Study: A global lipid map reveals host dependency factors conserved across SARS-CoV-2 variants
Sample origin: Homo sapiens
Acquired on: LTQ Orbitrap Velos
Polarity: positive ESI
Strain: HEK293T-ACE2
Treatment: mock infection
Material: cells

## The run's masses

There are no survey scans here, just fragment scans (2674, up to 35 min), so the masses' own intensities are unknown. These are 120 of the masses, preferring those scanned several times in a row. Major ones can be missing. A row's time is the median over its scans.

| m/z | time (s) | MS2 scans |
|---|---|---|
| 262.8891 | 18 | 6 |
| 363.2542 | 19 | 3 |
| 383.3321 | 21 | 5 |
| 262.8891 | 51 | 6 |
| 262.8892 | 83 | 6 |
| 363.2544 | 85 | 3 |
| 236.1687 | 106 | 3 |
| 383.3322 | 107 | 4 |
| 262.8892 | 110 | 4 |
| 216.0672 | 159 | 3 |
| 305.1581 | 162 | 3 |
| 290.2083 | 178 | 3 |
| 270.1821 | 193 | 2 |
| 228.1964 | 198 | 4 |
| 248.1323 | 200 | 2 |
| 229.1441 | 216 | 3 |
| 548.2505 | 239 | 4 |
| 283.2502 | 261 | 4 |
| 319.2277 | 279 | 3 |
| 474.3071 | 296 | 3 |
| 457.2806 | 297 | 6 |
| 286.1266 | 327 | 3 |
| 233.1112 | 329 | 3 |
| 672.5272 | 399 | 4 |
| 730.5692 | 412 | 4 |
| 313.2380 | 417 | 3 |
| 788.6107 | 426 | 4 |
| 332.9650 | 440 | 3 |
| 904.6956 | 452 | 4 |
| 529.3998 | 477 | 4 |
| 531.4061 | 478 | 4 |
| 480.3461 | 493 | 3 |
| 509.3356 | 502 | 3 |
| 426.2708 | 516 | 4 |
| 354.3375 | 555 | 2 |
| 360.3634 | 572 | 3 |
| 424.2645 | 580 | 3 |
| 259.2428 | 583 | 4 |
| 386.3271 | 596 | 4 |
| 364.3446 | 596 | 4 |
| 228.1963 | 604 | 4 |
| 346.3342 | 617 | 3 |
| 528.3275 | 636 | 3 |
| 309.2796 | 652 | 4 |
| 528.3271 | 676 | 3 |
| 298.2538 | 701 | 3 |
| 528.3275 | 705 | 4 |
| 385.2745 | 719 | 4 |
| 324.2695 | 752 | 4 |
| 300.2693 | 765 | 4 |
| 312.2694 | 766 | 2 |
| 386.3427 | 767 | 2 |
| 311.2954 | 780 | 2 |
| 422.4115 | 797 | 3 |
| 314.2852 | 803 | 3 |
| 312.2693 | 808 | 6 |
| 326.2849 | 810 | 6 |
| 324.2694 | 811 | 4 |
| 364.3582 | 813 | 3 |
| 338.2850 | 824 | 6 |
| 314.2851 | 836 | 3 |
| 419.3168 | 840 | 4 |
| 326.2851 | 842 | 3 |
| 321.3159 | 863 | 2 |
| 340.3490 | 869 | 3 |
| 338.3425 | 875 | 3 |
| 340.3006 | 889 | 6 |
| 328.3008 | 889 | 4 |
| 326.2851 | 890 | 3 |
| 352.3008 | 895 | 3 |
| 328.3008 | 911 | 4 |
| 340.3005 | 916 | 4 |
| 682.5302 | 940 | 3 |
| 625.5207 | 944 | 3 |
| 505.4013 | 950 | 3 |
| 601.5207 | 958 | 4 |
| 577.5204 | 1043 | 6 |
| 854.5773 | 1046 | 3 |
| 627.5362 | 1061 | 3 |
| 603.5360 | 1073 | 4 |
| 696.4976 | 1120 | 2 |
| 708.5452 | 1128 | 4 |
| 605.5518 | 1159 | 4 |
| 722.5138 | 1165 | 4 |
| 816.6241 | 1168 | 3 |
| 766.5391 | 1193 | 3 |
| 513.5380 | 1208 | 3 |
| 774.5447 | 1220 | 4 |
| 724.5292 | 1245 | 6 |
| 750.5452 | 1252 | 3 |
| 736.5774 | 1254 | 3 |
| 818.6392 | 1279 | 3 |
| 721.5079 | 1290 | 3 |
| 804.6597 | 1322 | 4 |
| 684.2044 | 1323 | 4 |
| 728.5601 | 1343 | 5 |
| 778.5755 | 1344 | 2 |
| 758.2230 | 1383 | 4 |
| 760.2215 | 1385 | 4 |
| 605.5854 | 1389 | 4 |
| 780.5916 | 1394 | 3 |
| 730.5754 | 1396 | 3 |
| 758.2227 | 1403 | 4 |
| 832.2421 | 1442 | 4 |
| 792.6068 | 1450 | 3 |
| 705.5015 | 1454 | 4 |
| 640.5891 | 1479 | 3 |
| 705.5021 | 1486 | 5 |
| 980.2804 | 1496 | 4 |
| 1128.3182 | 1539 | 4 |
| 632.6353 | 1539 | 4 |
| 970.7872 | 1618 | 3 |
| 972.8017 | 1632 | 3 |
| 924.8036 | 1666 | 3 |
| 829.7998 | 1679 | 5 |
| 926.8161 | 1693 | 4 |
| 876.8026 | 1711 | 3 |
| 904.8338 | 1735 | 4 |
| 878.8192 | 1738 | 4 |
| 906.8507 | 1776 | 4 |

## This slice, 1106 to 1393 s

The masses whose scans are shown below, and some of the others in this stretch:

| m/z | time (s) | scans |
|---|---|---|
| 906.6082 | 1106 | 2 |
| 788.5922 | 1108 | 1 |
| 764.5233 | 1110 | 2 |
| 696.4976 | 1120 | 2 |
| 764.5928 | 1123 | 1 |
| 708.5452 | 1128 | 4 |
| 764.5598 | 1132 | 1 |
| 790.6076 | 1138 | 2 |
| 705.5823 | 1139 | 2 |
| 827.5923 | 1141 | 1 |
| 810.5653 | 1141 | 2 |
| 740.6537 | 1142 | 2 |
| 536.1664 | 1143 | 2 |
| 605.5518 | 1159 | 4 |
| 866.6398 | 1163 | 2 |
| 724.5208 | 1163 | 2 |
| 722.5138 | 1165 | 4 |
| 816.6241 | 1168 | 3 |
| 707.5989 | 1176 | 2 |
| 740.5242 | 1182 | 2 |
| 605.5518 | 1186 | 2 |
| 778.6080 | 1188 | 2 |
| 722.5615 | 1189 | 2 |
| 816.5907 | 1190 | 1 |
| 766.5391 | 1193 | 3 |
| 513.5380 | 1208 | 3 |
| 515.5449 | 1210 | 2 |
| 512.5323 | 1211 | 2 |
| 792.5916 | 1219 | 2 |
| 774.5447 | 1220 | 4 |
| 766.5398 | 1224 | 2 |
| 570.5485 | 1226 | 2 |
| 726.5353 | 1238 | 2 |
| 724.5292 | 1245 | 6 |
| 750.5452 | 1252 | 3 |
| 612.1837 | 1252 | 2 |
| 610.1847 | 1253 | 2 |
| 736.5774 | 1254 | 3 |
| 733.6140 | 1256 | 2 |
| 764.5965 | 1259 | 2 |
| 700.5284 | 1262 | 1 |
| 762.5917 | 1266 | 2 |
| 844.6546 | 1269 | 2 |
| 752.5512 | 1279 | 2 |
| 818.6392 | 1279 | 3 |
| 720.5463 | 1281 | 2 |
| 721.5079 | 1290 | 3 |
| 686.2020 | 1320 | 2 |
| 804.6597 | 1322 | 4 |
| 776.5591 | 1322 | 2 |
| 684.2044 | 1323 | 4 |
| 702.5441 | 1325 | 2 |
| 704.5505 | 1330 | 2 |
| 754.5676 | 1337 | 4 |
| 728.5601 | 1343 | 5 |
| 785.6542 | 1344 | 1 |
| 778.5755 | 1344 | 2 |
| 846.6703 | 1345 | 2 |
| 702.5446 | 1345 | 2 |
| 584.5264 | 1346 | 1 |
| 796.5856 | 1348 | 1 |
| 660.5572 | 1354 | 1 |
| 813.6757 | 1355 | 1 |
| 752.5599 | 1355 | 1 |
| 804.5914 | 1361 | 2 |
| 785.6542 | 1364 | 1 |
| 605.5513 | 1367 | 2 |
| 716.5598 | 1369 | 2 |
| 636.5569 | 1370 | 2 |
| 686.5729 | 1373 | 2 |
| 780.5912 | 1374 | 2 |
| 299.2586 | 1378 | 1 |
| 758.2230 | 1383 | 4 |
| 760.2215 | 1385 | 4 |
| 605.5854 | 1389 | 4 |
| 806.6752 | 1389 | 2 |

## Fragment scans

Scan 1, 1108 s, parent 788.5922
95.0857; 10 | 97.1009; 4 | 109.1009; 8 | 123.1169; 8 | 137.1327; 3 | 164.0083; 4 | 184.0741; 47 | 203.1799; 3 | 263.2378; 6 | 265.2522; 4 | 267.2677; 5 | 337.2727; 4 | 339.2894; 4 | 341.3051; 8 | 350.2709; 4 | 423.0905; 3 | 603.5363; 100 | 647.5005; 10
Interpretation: Small ions: 123.1169 C9H15+, 95.0857 C7H11+.

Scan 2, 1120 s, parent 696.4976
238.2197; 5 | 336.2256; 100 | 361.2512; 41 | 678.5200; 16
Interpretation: Composition C39H71NO7P+; not identified further. This scan alone may not settle the call. Much of the strong signal is not assigned to this ion.

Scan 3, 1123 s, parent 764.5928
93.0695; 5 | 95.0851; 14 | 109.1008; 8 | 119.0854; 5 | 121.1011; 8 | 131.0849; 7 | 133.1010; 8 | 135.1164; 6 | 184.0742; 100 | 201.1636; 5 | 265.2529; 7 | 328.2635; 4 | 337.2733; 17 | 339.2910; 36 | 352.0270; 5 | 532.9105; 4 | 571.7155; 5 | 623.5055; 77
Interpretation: Small ions: 133.1010 C10H13+, 121.1011 C9H13+.

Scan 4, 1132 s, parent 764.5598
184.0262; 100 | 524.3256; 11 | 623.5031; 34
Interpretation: Best ion formula, uncertain: C44H79NO7P+. This ion alone may not settle the call. Much of the strong signal is not assigned to this ion.

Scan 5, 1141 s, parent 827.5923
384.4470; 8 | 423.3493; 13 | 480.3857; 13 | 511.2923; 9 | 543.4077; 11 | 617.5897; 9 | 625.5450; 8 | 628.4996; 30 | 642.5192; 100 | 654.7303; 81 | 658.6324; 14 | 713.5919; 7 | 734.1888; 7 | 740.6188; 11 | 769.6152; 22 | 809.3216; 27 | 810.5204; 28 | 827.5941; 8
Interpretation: Best ion formula, uncertain: C45H84N2O9P+. This ion alone may not settle the call.

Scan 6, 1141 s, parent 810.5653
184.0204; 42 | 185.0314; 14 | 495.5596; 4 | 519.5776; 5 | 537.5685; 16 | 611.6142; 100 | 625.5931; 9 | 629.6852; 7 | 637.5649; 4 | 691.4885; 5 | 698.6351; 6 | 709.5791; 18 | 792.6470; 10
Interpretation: Best ion formula, uncertain: C45H81NO9P+.
Assigned peaks:
m/z 709.5791 C42H80NO5P+•
m/z 691.4885 C44H68O4P+
m/z 625.5931 C43H77O2+
m/z 611.6142 C43H79O+

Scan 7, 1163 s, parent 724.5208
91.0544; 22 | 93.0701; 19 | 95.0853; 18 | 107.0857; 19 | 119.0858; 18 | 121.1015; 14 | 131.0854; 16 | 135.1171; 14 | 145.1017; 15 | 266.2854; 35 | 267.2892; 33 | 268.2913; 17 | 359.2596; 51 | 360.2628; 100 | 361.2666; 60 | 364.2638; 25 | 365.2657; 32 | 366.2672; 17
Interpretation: Composition C41H73NO7P+; not identified further. Confidence 0.96. Likely class: Glycerophospholipids. What was isolated is the M+2 isotope of that ion.

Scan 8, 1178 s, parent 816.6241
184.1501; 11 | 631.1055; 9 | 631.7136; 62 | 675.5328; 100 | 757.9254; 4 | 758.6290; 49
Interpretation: Best ion formula, uncertain: C44H87N3O8P+. This ion alone may not settle the call.

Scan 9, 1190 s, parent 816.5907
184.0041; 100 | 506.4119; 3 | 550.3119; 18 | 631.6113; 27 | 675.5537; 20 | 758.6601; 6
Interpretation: A weak lead: PC 40:6, C48H84NO8P, [M+H-H2O]+. This scan alone may not settle the call. Confidence 0.65.

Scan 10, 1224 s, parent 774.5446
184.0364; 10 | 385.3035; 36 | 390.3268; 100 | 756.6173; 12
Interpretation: Composition C45H77NO7P+; not identified further. Confidence 0.96. Likely class: Glycerophospholipids. This scan alone may not settle the call.

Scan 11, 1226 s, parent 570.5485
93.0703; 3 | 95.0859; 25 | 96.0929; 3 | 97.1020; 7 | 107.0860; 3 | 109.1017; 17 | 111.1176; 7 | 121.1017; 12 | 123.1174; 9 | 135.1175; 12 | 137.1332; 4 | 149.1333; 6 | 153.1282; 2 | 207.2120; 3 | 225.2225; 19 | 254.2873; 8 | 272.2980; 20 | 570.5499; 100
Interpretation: Best ion formula, uncertain: C35H72NO4+. This scan alone may not settle the call. Confidence 0.64.
Assigned peaks:
m/z 570.5499 C35H72NO4+ precursor
m/z 225.2225 C15H29O+
m/z 207.2120 C15H27+
m/z 153.1282 C10H17O+
m/z 149.1333 C11H17+
m/z 137.1332 C10H17+
m/z 135.1175 C10H15+
m/z 123.1174 C9H15+
m/z 121.1017 C9H13+
m/z 111.1176 C8H15+
m/z 109.1017 C8H13+
m/z 107.0860 C8H11+
m/z 97.1020 C7H13+
m/z 95.0859 C7H11+
m/z 93.0703 C7H9+

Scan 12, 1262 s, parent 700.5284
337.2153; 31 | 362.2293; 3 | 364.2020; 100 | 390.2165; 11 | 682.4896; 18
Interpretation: A weak lead: PE 34:1, C39H76NO8P, [M+H-H2O]+. Confidence 0.68.
Assigned peaks:
m/z 337.2153 C16H34O5P+

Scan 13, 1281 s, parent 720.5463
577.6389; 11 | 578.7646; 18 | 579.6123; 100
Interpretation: Best ion formula, uncertain: C39H77NO8P+. What was isolated is the M+2 isotope of that ion.

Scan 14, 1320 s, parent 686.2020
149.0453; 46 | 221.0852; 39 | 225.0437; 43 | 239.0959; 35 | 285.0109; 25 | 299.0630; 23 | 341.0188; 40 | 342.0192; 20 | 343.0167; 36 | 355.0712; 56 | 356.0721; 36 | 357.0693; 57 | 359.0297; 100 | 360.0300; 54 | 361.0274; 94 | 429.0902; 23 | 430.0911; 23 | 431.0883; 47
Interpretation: Likely siloxane background ion. Confidence 0.95.

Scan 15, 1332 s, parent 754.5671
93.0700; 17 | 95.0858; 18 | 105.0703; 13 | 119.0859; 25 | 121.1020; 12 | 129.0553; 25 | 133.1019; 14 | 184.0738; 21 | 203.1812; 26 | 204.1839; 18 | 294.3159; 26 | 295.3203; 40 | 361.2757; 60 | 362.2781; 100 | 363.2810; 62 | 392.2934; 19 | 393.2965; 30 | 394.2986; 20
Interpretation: Small ions: 133.1019 C10H13+, 129.0553 C6H9O3+, 121.1020 C9H13+, 119.0859 C9H11+, 105.0703 C8H9+, 95.0858 C7H11+, 93.0700 C7H9+.

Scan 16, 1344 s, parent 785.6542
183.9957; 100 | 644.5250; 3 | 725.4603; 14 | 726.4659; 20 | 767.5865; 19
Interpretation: Best ion formula, uncertain: C45H90N2O6P+. This scan alone may not settle the call.

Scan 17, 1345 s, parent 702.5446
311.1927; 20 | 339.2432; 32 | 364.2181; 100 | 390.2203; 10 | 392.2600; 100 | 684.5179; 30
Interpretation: Composition C39H77NO7P+; not identified further. This scan alone may not settle the call.

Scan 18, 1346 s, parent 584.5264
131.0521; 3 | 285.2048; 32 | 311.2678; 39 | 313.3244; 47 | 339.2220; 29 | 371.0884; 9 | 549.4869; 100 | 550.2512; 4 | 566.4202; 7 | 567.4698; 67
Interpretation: Best ion formula, uncertain: C35H70NO5+. Much of the strong signal is not assigned to this ion.

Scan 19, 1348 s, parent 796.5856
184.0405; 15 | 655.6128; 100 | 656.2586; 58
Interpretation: Best ion formula, uncertain: C45H83NO8P+.

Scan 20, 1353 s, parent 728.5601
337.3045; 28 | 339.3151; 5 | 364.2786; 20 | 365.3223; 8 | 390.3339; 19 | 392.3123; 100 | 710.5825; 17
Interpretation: Best ion formula, uncertain: C41H79NO7P+. This scan alone may not settle the call.

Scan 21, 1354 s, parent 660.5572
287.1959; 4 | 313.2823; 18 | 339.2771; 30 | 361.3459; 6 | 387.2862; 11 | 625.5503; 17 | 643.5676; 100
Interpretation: Best ion formula, uncertain: C41H74NO5+. Much of the strong signal is not assigned to this ion.

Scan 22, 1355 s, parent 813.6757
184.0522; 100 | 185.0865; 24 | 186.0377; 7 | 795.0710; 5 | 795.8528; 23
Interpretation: A weak lead: SM 42:3;O2, C47H91N2O6P, [M+H]+. What was isolated is the M+2 isotope of that ion. Confidence 0.56.

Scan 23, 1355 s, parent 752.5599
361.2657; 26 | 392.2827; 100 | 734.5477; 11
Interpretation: Best ion formula, uncertain: C43H79NO7P+.

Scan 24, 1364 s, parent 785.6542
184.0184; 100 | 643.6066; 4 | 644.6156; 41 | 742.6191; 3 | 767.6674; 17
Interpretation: Best ion formula, uncertain: C45H90N2O6P+.

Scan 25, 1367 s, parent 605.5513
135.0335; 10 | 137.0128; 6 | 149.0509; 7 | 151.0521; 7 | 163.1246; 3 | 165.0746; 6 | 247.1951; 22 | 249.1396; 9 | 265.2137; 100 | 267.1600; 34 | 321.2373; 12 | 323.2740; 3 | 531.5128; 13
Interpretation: Composition C39H73O4+; not identified further. This scan alone may not settle the call.

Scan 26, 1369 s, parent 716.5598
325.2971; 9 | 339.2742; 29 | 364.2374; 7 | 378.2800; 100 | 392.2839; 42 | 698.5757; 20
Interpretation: Composition C40H79NO7P+; not identified further. Confidence 0.92. Likely class: Glycerophospholipids. This scan alone may not settle the call.
Assigned peaks:
m/z 378.2800 C26H36NO+

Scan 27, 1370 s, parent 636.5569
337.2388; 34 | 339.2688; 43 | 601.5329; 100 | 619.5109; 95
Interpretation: Likely inorganic or metal-containing ion. Confidence 0.80.

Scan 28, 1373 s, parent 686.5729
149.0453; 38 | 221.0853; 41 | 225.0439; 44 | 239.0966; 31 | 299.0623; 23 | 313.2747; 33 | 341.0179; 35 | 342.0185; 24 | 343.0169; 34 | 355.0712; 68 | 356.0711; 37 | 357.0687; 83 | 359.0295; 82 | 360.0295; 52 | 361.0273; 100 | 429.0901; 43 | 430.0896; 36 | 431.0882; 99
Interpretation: Small ions: 149.0453 C5H9O5+.

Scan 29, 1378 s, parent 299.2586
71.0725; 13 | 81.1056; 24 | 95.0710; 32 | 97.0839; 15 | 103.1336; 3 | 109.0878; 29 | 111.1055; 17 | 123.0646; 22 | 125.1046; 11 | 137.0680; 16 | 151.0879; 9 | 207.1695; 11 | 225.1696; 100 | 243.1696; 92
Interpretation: Composition C18H35O3+; not identified further. This scan alone may not settle the call. Much of the strong signal is not assigned to this ion.

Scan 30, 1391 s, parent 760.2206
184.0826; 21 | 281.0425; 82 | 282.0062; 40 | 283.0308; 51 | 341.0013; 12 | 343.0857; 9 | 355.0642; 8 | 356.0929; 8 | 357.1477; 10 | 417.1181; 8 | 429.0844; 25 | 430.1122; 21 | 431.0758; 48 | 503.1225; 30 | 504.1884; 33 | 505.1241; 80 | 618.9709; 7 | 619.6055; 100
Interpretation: Likely siloxane background ion. This scan alone may not settle the call. Confidence 0.93.

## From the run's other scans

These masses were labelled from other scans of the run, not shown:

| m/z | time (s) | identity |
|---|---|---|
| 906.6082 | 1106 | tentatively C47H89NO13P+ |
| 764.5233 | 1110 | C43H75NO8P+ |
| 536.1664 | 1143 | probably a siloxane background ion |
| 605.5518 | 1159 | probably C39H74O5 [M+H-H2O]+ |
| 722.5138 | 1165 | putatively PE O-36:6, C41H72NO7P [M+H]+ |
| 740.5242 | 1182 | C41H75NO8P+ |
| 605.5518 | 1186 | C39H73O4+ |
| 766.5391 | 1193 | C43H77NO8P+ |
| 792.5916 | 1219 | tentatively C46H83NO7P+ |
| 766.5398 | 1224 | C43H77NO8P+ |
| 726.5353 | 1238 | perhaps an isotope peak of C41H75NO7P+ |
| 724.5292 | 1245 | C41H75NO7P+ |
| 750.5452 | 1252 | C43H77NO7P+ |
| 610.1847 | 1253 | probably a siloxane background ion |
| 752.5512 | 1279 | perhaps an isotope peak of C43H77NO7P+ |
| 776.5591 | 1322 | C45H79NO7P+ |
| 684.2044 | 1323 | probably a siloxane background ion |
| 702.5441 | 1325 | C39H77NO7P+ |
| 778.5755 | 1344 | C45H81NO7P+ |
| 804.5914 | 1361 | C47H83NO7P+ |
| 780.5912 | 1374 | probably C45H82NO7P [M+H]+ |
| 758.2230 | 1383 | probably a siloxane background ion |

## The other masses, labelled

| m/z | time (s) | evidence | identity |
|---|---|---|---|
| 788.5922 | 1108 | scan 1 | unassigned |
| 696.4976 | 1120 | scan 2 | probably C39H71NO7P+ (the spectrum may be mixed) |
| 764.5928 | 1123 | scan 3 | unassigned |
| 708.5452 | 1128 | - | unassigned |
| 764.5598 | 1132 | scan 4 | tentatively C44H79NO7P+ (the spectrum may be mixed) |
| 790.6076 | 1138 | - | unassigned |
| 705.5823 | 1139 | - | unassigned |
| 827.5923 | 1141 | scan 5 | tentatively C45H84N2O9P+ |
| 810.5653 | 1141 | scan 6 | tentatively C45H81NO9P+ |
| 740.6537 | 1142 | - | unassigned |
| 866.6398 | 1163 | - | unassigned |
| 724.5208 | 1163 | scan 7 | perhaps an isotope peak of C41H73NO7P+ |
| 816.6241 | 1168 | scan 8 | tentatively C44H87N3O8P+ |
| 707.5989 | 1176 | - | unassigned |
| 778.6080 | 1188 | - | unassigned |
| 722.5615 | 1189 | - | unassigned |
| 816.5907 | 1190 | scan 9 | tentatively PC 40:6, C48H84NO8P [M+H-H2O]+ |
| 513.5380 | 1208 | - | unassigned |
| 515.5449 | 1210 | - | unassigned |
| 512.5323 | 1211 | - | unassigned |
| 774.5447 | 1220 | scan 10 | probably C45H77NO7P+ |
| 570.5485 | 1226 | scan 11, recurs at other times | tentatively C35H72NO4+ (perhaps background, or a peak's tail) |
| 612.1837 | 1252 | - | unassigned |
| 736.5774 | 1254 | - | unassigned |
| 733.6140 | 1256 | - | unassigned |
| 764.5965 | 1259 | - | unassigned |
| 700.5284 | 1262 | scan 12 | tentatively PE 34:1, C39H76NO8P [M+H-H2O]+ |
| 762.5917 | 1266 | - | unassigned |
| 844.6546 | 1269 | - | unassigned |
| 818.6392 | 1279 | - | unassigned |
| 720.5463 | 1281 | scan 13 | perhaps an isotope peak of C39H77NO8P+ |
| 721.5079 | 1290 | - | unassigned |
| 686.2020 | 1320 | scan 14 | probably a siloxane background ion |
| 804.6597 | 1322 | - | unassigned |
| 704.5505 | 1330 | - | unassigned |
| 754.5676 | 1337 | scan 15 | unassigned |
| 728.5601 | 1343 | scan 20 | tentatively C41H79NO7P+ |
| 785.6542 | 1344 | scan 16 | tentatively C45H90N2O6P+ |
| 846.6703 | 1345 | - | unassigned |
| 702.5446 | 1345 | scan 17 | probably C39H77NO7P+ |
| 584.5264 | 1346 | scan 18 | tentatively C35H70NO5+ (the spectrum may be mixed) |
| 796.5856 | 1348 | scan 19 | tentatively C45H83NO8P+ |
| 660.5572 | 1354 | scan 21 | tentatively C41H74NO5+ (the spectrum may be mixed) |
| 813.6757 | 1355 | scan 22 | perhaps an isotope peak of C47H92N2O6P+ |
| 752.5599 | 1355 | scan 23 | tentatively C43H79NO7P+ |
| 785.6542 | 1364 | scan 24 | tentatively C45H90N2O6P+ |
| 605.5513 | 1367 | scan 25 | probably C39H73O4+ |
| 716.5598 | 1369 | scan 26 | probably C40H79NO7P+ |
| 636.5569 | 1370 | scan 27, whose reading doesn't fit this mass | unassigned |
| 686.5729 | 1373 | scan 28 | unassigned |
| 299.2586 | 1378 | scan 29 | probably C18H35O3+ (the spectrum may be mixed) |
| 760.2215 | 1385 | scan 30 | probably a siloxane background ion |
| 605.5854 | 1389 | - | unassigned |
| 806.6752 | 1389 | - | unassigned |